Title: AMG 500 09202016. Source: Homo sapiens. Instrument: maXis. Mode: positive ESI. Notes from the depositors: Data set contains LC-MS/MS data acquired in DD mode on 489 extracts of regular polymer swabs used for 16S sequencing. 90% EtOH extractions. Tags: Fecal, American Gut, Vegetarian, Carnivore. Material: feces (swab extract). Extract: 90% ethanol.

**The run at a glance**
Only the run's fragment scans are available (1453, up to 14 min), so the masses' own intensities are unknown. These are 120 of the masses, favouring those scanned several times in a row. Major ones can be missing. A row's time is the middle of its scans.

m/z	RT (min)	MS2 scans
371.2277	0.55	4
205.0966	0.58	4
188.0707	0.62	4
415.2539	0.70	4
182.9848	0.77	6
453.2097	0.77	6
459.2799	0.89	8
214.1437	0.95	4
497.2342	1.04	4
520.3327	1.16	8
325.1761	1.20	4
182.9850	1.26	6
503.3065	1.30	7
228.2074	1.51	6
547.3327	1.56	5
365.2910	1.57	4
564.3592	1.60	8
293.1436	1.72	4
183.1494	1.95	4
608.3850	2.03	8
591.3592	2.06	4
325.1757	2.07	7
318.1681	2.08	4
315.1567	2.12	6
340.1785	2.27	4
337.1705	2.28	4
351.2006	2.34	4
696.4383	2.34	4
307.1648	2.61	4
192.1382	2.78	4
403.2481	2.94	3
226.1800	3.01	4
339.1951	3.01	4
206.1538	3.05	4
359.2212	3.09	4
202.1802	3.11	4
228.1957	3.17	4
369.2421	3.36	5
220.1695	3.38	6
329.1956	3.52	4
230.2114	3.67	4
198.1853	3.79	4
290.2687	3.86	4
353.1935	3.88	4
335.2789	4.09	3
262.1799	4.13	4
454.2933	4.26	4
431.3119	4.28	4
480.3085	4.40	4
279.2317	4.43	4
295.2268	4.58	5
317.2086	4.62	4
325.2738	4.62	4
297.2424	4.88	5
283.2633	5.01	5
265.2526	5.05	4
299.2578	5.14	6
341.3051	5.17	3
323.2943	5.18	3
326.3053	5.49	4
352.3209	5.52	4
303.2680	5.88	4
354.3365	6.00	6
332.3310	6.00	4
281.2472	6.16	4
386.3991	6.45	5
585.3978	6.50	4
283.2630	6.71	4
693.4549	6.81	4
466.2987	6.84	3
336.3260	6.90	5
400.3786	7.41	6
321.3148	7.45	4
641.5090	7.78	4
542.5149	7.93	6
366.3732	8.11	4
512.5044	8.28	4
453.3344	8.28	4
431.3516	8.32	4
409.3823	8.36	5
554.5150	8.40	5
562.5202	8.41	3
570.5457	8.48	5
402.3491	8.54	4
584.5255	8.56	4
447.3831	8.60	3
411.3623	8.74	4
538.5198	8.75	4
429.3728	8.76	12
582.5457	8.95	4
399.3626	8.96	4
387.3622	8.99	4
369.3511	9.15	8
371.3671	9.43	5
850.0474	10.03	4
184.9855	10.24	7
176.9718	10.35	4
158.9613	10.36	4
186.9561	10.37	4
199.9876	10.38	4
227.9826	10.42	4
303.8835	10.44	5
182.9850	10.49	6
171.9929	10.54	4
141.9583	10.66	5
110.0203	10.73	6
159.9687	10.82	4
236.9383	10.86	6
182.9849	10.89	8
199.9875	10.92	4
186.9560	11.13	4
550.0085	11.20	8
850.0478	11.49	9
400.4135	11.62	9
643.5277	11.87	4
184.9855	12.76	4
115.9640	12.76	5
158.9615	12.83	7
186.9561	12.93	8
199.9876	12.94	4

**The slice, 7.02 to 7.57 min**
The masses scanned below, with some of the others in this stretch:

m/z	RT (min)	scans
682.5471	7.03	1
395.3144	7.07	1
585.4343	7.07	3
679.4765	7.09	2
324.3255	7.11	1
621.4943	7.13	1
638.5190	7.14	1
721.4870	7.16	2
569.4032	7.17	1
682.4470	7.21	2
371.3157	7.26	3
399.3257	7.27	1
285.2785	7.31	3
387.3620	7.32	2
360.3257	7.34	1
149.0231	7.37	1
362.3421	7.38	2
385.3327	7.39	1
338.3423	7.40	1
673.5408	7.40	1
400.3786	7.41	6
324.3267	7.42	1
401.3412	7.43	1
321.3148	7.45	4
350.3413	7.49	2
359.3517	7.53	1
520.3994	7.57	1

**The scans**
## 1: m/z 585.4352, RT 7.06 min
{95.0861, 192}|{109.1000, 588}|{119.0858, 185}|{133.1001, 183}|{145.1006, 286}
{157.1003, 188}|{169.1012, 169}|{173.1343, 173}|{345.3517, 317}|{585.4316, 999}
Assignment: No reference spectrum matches. No confident formula. Small ions: 169.1012 C13H13+, 145.1006 C11H13+, 119.0858 C9H11+, 95.0861 C7H11+.

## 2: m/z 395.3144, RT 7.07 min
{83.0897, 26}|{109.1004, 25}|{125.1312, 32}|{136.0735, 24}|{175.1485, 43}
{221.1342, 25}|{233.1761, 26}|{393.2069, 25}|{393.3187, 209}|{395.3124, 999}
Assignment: Best ion formula, uncertain: C22H44NaO4+. Another ion of the same compound would help confirm this.

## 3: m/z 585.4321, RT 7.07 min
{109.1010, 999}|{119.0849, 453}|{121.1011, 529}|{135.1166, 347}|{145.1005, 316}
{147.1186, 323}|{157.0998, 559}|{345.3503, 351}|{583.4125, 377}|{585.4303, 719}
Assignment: Tentatively Antheraxanthin, CC(C=CC=C(C)C=CC1=C(C)CC(O)CC1(C)C)=CC=CC=C(C)C=CC=C(C)C=CC12OC1(C)CC(O)CC2(C)C or a related isomer (C40H56O3, [M+H]+). (p = 0.60).
Assigned peaks:
  109.1010 C8H13+
  119.0849 C9H11+
  121.1011 C9H13+
  135.1166 C10H15+
  145.1005 C11H13+
  345.3503 C25H45+
  585.4303 C40H57O3+ precursor

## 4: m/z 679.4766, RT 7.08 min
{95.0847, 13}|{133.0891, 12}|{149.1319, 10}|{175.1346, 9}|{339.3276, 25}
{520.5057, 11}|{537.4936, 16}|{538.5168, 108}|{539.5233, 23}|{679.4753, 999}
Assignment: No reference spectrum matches. No confident formula. Small ions: 149.1319 C11H17+.

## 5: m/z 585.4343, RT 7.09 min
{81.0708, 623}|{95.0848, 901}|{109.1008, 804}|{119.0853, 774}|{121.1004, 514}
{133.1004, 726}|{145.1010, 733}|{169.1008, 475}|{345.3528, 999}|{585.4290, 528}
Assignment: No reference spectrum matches. No confident formula. Small ions: 169.1008 C13H13+, 145.1010 C11H13+, 121.1004 C9H13+, 119.0853 C9H11+, 109.1008 C8H13+.

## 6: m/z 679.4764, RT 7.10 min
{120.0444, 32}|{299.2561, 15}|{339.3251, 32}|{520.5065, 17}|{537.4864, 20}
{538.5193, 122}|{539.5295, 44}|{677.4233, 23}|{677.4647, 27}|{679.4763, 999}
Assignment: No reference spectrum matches. No confident formula.

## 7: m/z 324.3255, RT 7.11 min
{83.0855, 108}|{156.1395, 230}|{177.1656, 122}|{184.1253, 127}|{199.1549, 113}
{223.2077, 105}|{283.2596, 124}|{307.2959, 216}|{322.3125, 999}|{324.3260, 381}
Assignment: Ion formula C21H42NO+; adduct and structure open. A better scan would help confirm this.

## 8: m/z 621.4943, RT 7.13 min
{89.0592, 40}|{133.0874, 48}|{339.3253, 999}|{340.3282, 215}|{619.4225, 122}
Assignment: C34H69O9+; most likely C34H68O9 as [M+H]+. No structure assigned. A better scan would help confirm this. (p = 0.89).
Assigned peaks:
  339.3253 C22H43O2+
Candidates for C34H68O9 [M+H]+, with the chance of each:
  CCCCCCCCCCCCCCCCCCCC(=O)OCCOCCOCCOCCOCCOCCOCCO (in silico), p=15%
  other, p=85%

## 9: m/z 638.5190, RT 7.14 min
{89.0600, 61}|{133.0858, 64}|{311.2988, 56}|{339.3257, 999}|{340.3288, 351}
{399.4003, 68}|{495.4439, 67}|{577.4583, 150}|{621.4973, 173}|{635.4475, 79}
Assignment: Elutes with scan 8, and together they fit one molecule, C34H68O9, as [M+H]+ there and [M+NH4]+ here. So this ion is probably C34H72NO9+.
Assigned peaks:
  339.3257 C22H43O2+
Candidates for C34H68O9 [M+NH4]+, with the chance of each:
  CCCCCCCCCCCCCCCCCCCC(=O)OCCOCCOCCOCCOCCOCCOCCO (in silico), p=14%
  other, p=86%

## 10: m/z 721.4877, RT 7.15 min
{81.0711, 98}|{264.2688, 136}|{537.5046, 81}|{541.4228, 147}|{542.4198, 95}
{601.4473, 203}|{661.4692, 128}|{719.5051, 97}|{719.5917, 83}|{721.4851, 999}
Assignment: C41H69O10+; most likely C41H68O10 as [M+H]+. No structure assigned.

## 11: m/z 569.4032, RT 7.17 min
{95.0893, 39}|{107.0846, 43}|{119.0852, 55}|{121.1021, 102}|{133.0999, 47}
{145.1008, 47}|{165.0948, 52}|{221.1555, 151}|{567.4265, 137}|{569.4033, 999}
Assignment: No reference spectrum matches. No confident formula. Small ions: 145.1008 C11H13+, 119.0852 C9H11+.

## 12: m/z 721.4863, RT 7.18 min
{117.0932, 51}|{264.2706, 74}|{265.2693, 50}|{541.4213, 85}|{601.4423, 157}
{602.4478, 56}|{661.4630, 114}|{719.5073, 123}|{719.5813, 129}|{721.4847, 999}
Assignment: Best ion formula, uncertain: C41H69O10+. A better scan would help confirm this.

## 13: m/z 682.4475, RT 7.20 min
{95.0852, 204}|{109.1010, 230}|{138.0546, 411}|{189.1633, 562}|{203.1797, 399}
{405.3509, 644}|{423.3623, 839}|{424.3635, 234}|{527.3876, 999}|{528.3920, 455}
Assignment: Tentatively 7-Epizucchini factor A, CC1(COC(=O)c2ccccc2)CCC2(C)CCC3(C)C4=C(CCC3(C)C2C1)C1(C)CCC(OC(=O)c2ccc(N)cc2)C(C)(C)C1CC4O or a related isomer (C44H59NO5, [M+H]+). (p = 0.51).
Assigned peaks:
  95.0852 C7H11+
  109.1010 C8H13+
  138.0546 C7H8NO2+
  189.1633 C14H21+
  203.1797 C15H23+
  405.3509 C30H45+
  423.3623 C30H47O+
  527.3876 C37H51O2+
Candidates for C44H59NO5 [M+H]+, with the chance of each:
  7-Epizucchini factor A, CC1(COC(=O)c2ccccc2)CCC2(C)CCC3(C)C4=C(CCC3(C)C2C1)C1(C)CCC(OC(=O)c2ccc(N)cc2)C(C)(C)C1CC4O, p=42%
  other, p=58%

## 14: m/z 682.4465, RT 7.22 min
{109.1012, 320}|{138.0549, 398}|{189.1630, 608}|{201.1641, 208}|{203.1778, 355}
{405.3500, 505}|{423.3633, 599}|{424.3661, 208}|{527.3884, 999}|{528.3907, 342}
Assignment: Tentatively 7-Epizucchini factor A, CC1(COC(=O)c2ccccc2)CCC2(C)CCC3(C)C4=C(CCC3(C)C2C1)C1(C)CCC(OC(=O)c2ccc(N)cc2)C(C)(C)C1CC4O or a related isomer (C44H59NO5, [M+H]+). (p = 0.51).
Assigned peaks:
  109.1012 C8H13+
  138.0549 C7H8NO2+
  189.1630 C14H21+
  201.1641 C15H21+
  405.3500 C30H45+
  423.3633 C30H47O+
  527.3884 C37H51O2+
Candidates for C44H59NO5 [M+H]+, with the chance of each:
  7-Epizucchini factor A, CC1(COC(=O)c2ccccc2)CCC2(C)CCC3(C)C4=C(CCC3(C)C2C1)C1(C)CCC(OC(=O)c2ccc(N)cc2)C(C)(C)C1CC4O, p=42%
  other, p=58%

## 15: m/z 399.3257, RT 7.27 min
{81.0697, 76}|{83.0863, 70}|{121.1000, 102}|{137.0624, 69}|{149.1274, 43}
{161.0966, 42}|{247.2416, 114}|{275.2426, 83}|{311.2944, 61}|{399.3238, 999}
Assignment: Ion formula C27H43O2+; adduct and structure open.

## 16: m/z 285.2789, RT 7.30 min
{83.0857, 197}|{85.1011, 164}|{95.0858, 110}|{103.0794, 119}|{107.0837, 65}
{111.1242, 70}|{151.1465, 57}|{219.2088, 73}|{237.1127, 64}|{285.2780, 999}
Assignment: Ion formula C18H37O2+; adduct and structure open.

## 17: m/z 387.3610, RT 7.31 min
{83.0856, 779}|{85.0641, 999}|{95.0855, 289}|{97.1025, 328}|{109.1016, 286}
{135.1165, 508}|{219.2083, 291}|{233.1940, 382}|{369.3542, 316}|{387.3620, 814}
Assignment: Best ion formula, uncertain: C27H47O+. (p = 0.82).
Assigned peaks:
  83.0856 C6H11+
  85.0641 C5H9O+
  95.0855 C7H11+
  109.1016 C8H13+
  135.1165 C10H15+
  387.3620 C27H47O+ precursor
Candidates for C27H46O [M+H]+, with the chance of each:
  CC(C)CCCC(C)C1CCC2C3CC(O)C45CC4CCC5(C)C3CCC12C, p=5%
  Cholestan-3-One, CC(C)CCCC(C)C1CCC2C3CCC4CC(=O)CCC4(C)C3CCC12C, p=4%
  Allocholesterol, CC(C)CCCC(C)C1CCC2C3CCC4=CC(O)CCC4(C)C3CCC12C, p=4%
  CC(CCC(C)(C)C)C1CCC2C3CC=C4CC(O)CCC4(C)C3CCC12C, p=3%
  other, p=84%

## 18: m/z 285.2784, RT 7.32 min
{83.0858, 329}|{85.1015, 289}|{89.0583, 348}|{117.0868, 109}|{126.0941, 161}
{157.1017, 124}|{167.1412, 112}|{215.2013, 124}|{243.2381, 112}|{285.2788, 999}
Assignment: C18H37O2+; most likely C18H36O2 as [M+H]+. No structure assigned.

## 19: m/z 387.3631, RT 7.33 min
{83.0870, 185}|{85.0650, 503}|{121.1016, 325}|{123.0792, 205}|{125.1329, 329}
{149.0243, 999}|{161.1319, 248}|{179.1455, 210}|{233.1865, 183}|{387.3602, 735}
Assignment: Best ion formula, uncertain: C27H47O+. A better scan would help confirm this.

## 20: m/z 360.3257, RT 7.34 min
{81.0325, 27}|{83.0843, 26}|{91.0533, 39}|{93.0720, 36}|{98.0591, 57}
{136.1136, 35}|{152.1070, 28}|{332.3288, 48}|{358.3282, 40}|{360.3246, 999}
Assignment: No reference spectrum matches. No confident formula. Small ions: 152.1070 C9H14NO+.

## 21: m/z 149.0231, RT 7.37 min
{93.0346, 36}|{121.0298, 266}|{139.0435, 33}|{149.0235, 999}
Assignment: Ion formula C8H5O3+; adduct and structure open.

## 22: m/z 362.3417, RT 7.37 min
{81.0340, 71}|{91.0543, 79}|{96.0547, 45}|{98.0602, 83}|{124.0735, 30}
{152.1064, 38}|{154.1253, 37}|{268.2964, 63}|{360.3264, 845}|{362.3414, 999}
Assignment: Ion formula C24H44NO+; adduct and structure open.

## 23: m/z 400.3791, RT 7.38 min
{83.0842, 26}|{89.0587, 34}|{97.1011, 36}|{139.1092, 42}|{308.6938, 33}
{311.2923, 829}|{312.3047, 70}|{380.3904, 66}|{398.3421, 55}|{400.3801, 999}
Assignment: Best ion formula, uncertain: C24H50NO3+. A better scan would help confirm this.

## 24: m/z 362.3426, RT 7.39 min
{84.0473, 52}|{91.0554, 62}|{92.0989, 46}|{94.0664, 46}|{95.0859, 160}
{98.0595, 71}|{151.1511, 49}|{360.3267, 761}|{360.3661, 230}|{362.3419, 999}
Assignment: Best ion formula, uncertain: C24H44NO+. A better scan would help confirm this.

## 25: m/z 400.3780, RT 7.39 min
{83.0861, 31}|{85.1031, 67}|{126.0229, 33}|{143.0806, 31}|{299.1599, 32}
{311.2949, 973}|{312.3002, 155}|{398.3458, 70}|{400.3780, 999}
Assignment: Best ion formula, uncertain: C24H50NO3+. A better scan would help confirm this. (p = 0.88).
Assigned peaks:
  311.2949 C20H39O2+
  400.3780 C24H50NO3+ precursor

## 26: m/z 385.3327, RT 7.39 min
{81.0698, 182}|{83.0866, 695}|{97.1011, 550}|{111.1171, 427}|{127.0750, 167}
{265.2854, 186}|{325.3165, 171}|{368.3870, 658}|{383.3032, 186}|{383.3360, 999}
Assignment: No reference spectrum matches. No confident formula. Small ions: 111.1171 C8H15+, 97.1011 C7H13+, 81.0698 C6H9+.

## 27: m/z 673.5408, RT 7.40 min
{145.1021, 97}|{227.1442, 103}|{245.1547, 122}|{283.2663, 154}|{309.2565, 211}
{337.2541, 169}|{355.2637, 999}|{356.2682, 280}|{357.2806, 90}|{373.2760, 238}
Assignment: C42H73O6+; most likely C42H72O6 as [M+H]+. No structure assigned. A better scan would help confirm this. (p = 0.91).
Assigned peaks:
  145.1021 C11H13+
  309.2565 C23H33+
  355.2637 C24H35O2+
Candidates for C42H72O6 [M+H]+, with the chance of each:
  CCCCCCC(O)CCCCCCCCCCC(=O)OC1CCC2(C)C(CCC3C2CC(=O)C2(C)C(C(C)CCC(=O)O)CCC32)C1 (in silico), p=5%
  CCCCCCCCC=CCCCCCCCC(=O)OC1CCC2(C)C(C1)CC(O)C1C2CC(O)C2(C)C(C(C)CCC(=O)O)CCC12, p=3%
  CCCCCCC(O)CCCCCCCCCCC(=O)OC1CCC2(C)C(C1)C(=O)CC1C2CCC2(C)C(C(C)CCC(=O)O)CCC12 (in silico), p=3%
  other, p=89%

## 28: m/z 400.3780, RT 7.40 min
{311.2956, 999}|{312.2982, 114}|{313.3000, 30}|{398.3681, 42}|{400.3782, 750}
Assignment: Best ion formula, uncertain: C24H50NO3+. A better scan would help confirm this. (p = 0.88).
Assigned peaks:
  311.2956 C20H39O2+
  400.3782 C24H50NO3+ precursor

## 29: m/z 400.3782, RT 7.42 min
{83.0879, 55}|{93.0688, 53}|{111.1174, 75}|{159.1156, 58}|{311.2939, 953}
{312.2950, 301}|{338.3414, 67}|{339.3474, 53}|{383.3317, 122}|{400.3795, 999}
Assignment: Best ion formula, uncertain: C24H50NO3+. (p = 0.89).
Assigned peaks:
  111.1174 C8H15+
  311.2939 C20H39O2+
  338.3414 C22H44NO+
  400.3795 C24H50NO3+ precursor

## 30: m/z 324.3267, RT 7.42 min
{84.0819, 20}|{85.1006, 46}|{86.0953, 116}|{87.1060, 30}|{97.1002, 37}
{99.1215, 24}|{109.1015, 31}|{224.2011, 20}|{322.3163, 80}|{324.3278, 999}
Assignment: Best ion formula, uncertain: C21H42NO+.

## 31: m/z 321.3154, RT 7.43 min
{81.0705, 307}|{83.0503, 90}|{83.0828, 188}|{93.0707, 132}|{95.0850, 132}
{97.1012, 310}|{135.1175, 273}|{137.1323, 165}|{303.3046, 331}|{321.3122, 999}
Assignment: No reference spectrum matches. Tentative formulas, best first: C22H41O+ 0.91. Assuming C22H41O+: fragments: 303.3046 C22H39+, 137.1323 C10H17+, 135.1175 C10H15+, 97.1012 C7H13+, 95.0850 C7H11+, 93.0707 C7H9+, 81.0705 C6H9+. Mass differences fit H2O to 303.3046.

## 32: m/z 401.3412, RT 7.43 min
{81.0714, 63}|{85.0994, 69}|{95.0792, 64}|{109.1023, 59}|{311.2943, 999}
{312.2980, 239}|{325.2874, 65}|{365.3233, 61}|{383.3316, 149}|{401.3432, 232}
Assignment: C27H45O2+; most likely C27H44O2 as [M+H]+. No structure assigned. (p = 0.89). Class: Steroids and steroid derivatives.
Assigned peaks:
  311.2943 C20H39O2+
  383.3316 C27H43O+
  401.3432 C27H45O2+ precursor
Candidates for C27H44O2 [M+H]+, with the chance of each:
  alfacalcidol, C=C1C(=CC=C2CCCC3(C)C2CCC3C(C)CCCC(C)C)CC(O)CC1O, p=33%
  cholesta-5,7-dien-3beta,24S-diol, CC(C)C(O)CCC(C)C1CCC2C3=CC=C4CC(O)CCC4(C)C3CCC21C, p=12%
  cholesta-5,7-dien-3beta,25-diol, CC(CCCC(C)(C)O)C1CCC2C3=CC=C4CC(O)CCC4(C)C3CCC21C, p=7%
  other, p=48%

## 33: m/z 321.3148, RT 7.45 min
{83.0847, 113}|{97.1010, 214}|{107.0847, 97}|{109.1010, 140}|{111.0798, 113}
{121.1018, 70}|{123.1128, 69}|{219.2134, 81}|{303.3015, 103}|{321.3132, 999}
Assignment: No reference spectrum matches. Tentative formulas, best first: C22H41O+ 0.88. Assuming C22H41O+: fragment formulas: 121.1018 C9H13+, 111.0798 C7H11O+, 109.1010 C8H13+, 107.0847 C8H11+, 97.1010 C7H13+, 83.0847 C6H11+.

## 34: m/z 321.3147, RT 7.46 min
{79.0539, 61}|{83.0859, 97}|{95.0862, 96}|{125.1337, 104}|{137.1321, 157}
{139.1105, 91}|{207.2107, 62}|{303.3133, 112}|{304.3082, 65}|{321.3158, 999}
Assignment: Ion formula C22H41O+; adduct and structure open.

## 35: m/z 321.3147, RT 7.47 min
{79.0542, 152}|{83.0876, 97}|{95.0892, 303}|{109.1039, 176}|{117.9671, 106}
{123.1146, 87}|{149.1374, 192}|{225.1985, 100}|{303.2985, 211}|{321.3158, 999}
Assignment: Ion formula C22H41O+; adduct and structure open. A better scan would help confirm this.

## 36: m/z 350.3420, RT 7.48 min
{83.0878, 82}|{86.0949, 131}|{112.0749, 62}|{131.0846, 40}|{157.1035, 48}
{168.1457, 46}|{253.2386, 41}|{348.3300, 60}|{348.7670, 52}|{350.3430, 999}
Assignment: Best ion formula, uncertain: C23H44NO+. A better scan would help confirm this.

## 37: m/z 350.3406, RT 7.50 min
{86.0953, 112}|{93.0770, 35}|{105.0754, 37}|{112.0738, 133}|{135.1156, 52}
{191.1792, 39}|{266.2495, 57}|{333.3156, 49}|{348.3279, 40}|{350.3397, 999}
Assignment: Best ion formula, uncertain: C23H44NO+. A better scan would help confirm this.

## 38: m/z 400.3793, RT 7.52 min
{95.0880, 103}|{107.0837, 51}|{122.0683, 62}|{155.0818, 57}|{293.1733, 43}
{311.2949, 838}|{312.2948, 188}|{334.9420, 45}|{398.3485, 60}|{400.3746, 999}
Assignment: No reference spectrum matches. Tentative formulas, best first: C24H50NO3+ 0.43. Small ions: 155.0818 C7H11N2O2+.

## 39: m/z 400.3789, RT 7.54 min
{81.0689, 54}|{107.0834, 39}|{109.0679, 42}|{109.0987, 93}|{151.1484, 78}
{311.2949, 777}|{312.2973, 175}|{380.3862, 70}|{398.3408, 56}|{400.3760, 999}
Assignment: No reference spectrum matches. Tentative formulas, best first: C24H50NO3+ 0.08. Small ions: 151.1484 C11H19+.

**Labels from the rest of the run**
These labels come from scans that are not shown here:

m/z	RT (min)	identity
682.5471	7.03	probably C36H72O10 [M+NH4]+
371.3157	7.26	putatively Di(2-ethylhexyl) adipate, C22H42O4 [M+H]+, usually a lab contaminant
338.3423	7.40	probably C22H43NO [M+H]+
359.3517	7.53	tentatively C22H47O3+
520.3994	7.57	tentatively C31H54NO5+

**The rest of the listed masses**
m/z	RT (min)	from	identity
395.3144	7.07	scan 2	tentatively C22H44NaO4+
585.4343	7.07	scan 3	tentatively Antheraxanthin or an isomer, C40H56O3 [M+H]+
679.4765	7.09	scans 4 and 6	no label
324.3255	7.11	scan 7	probably C21H42NO+
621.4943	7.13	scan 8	probably C34H68O9 [M+H]+
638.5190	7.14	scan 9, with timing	probably [M+NH4]+ of the molecule that gives 621.4943 (C34H68O9)
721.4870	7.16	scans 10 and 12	probably C41H68O10 [M+H]+
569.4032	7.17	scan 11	no label
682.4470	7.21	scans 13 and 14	tentatively 7-Epizucchini factor A or an isomer, C44H59NO5 [M+H]+
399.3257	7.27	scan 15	probably C27H43O2+
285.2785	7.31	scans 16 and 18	probably C18H36O2 [M+H]+
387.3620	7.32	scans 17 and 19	tentatively C27H47O+
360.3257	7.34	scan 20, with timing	probably [M+Na]+ of the molecule that gives 338.3423 (C22H43NO)
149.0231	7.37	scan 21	probably C8H5O3+
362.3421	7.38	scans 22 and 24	probably C24H44NO+
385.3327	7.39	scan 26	no label
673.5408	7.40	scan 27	probably C42H72O6 [M+H]+
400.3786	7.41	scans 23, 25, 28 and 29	tentatively C24H50NO3+
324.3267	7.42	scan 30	tentatively C21H42NO+
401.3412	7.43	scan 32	probably C27H44O2 [M+H]+
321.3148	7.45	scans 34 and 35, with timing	probably [M+H-NH3]+ of the molecule that gives 338.3423 (C22H43NO)
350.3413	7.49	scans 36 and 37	tentatively C23H44NO+

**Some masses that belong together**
- At 7.13 min, 2 masses probably come from one molecule, C34H68O9: 621.4943 [M+H]+ and 638.5190 [M+NH4]+.
- At 7.40 min, 3 masses probably come from one molecule, C22H43NO: 338.3423 [M+H]+, 360.3257 [M+Na]+ and 321.3148 [M+H-NH3]+.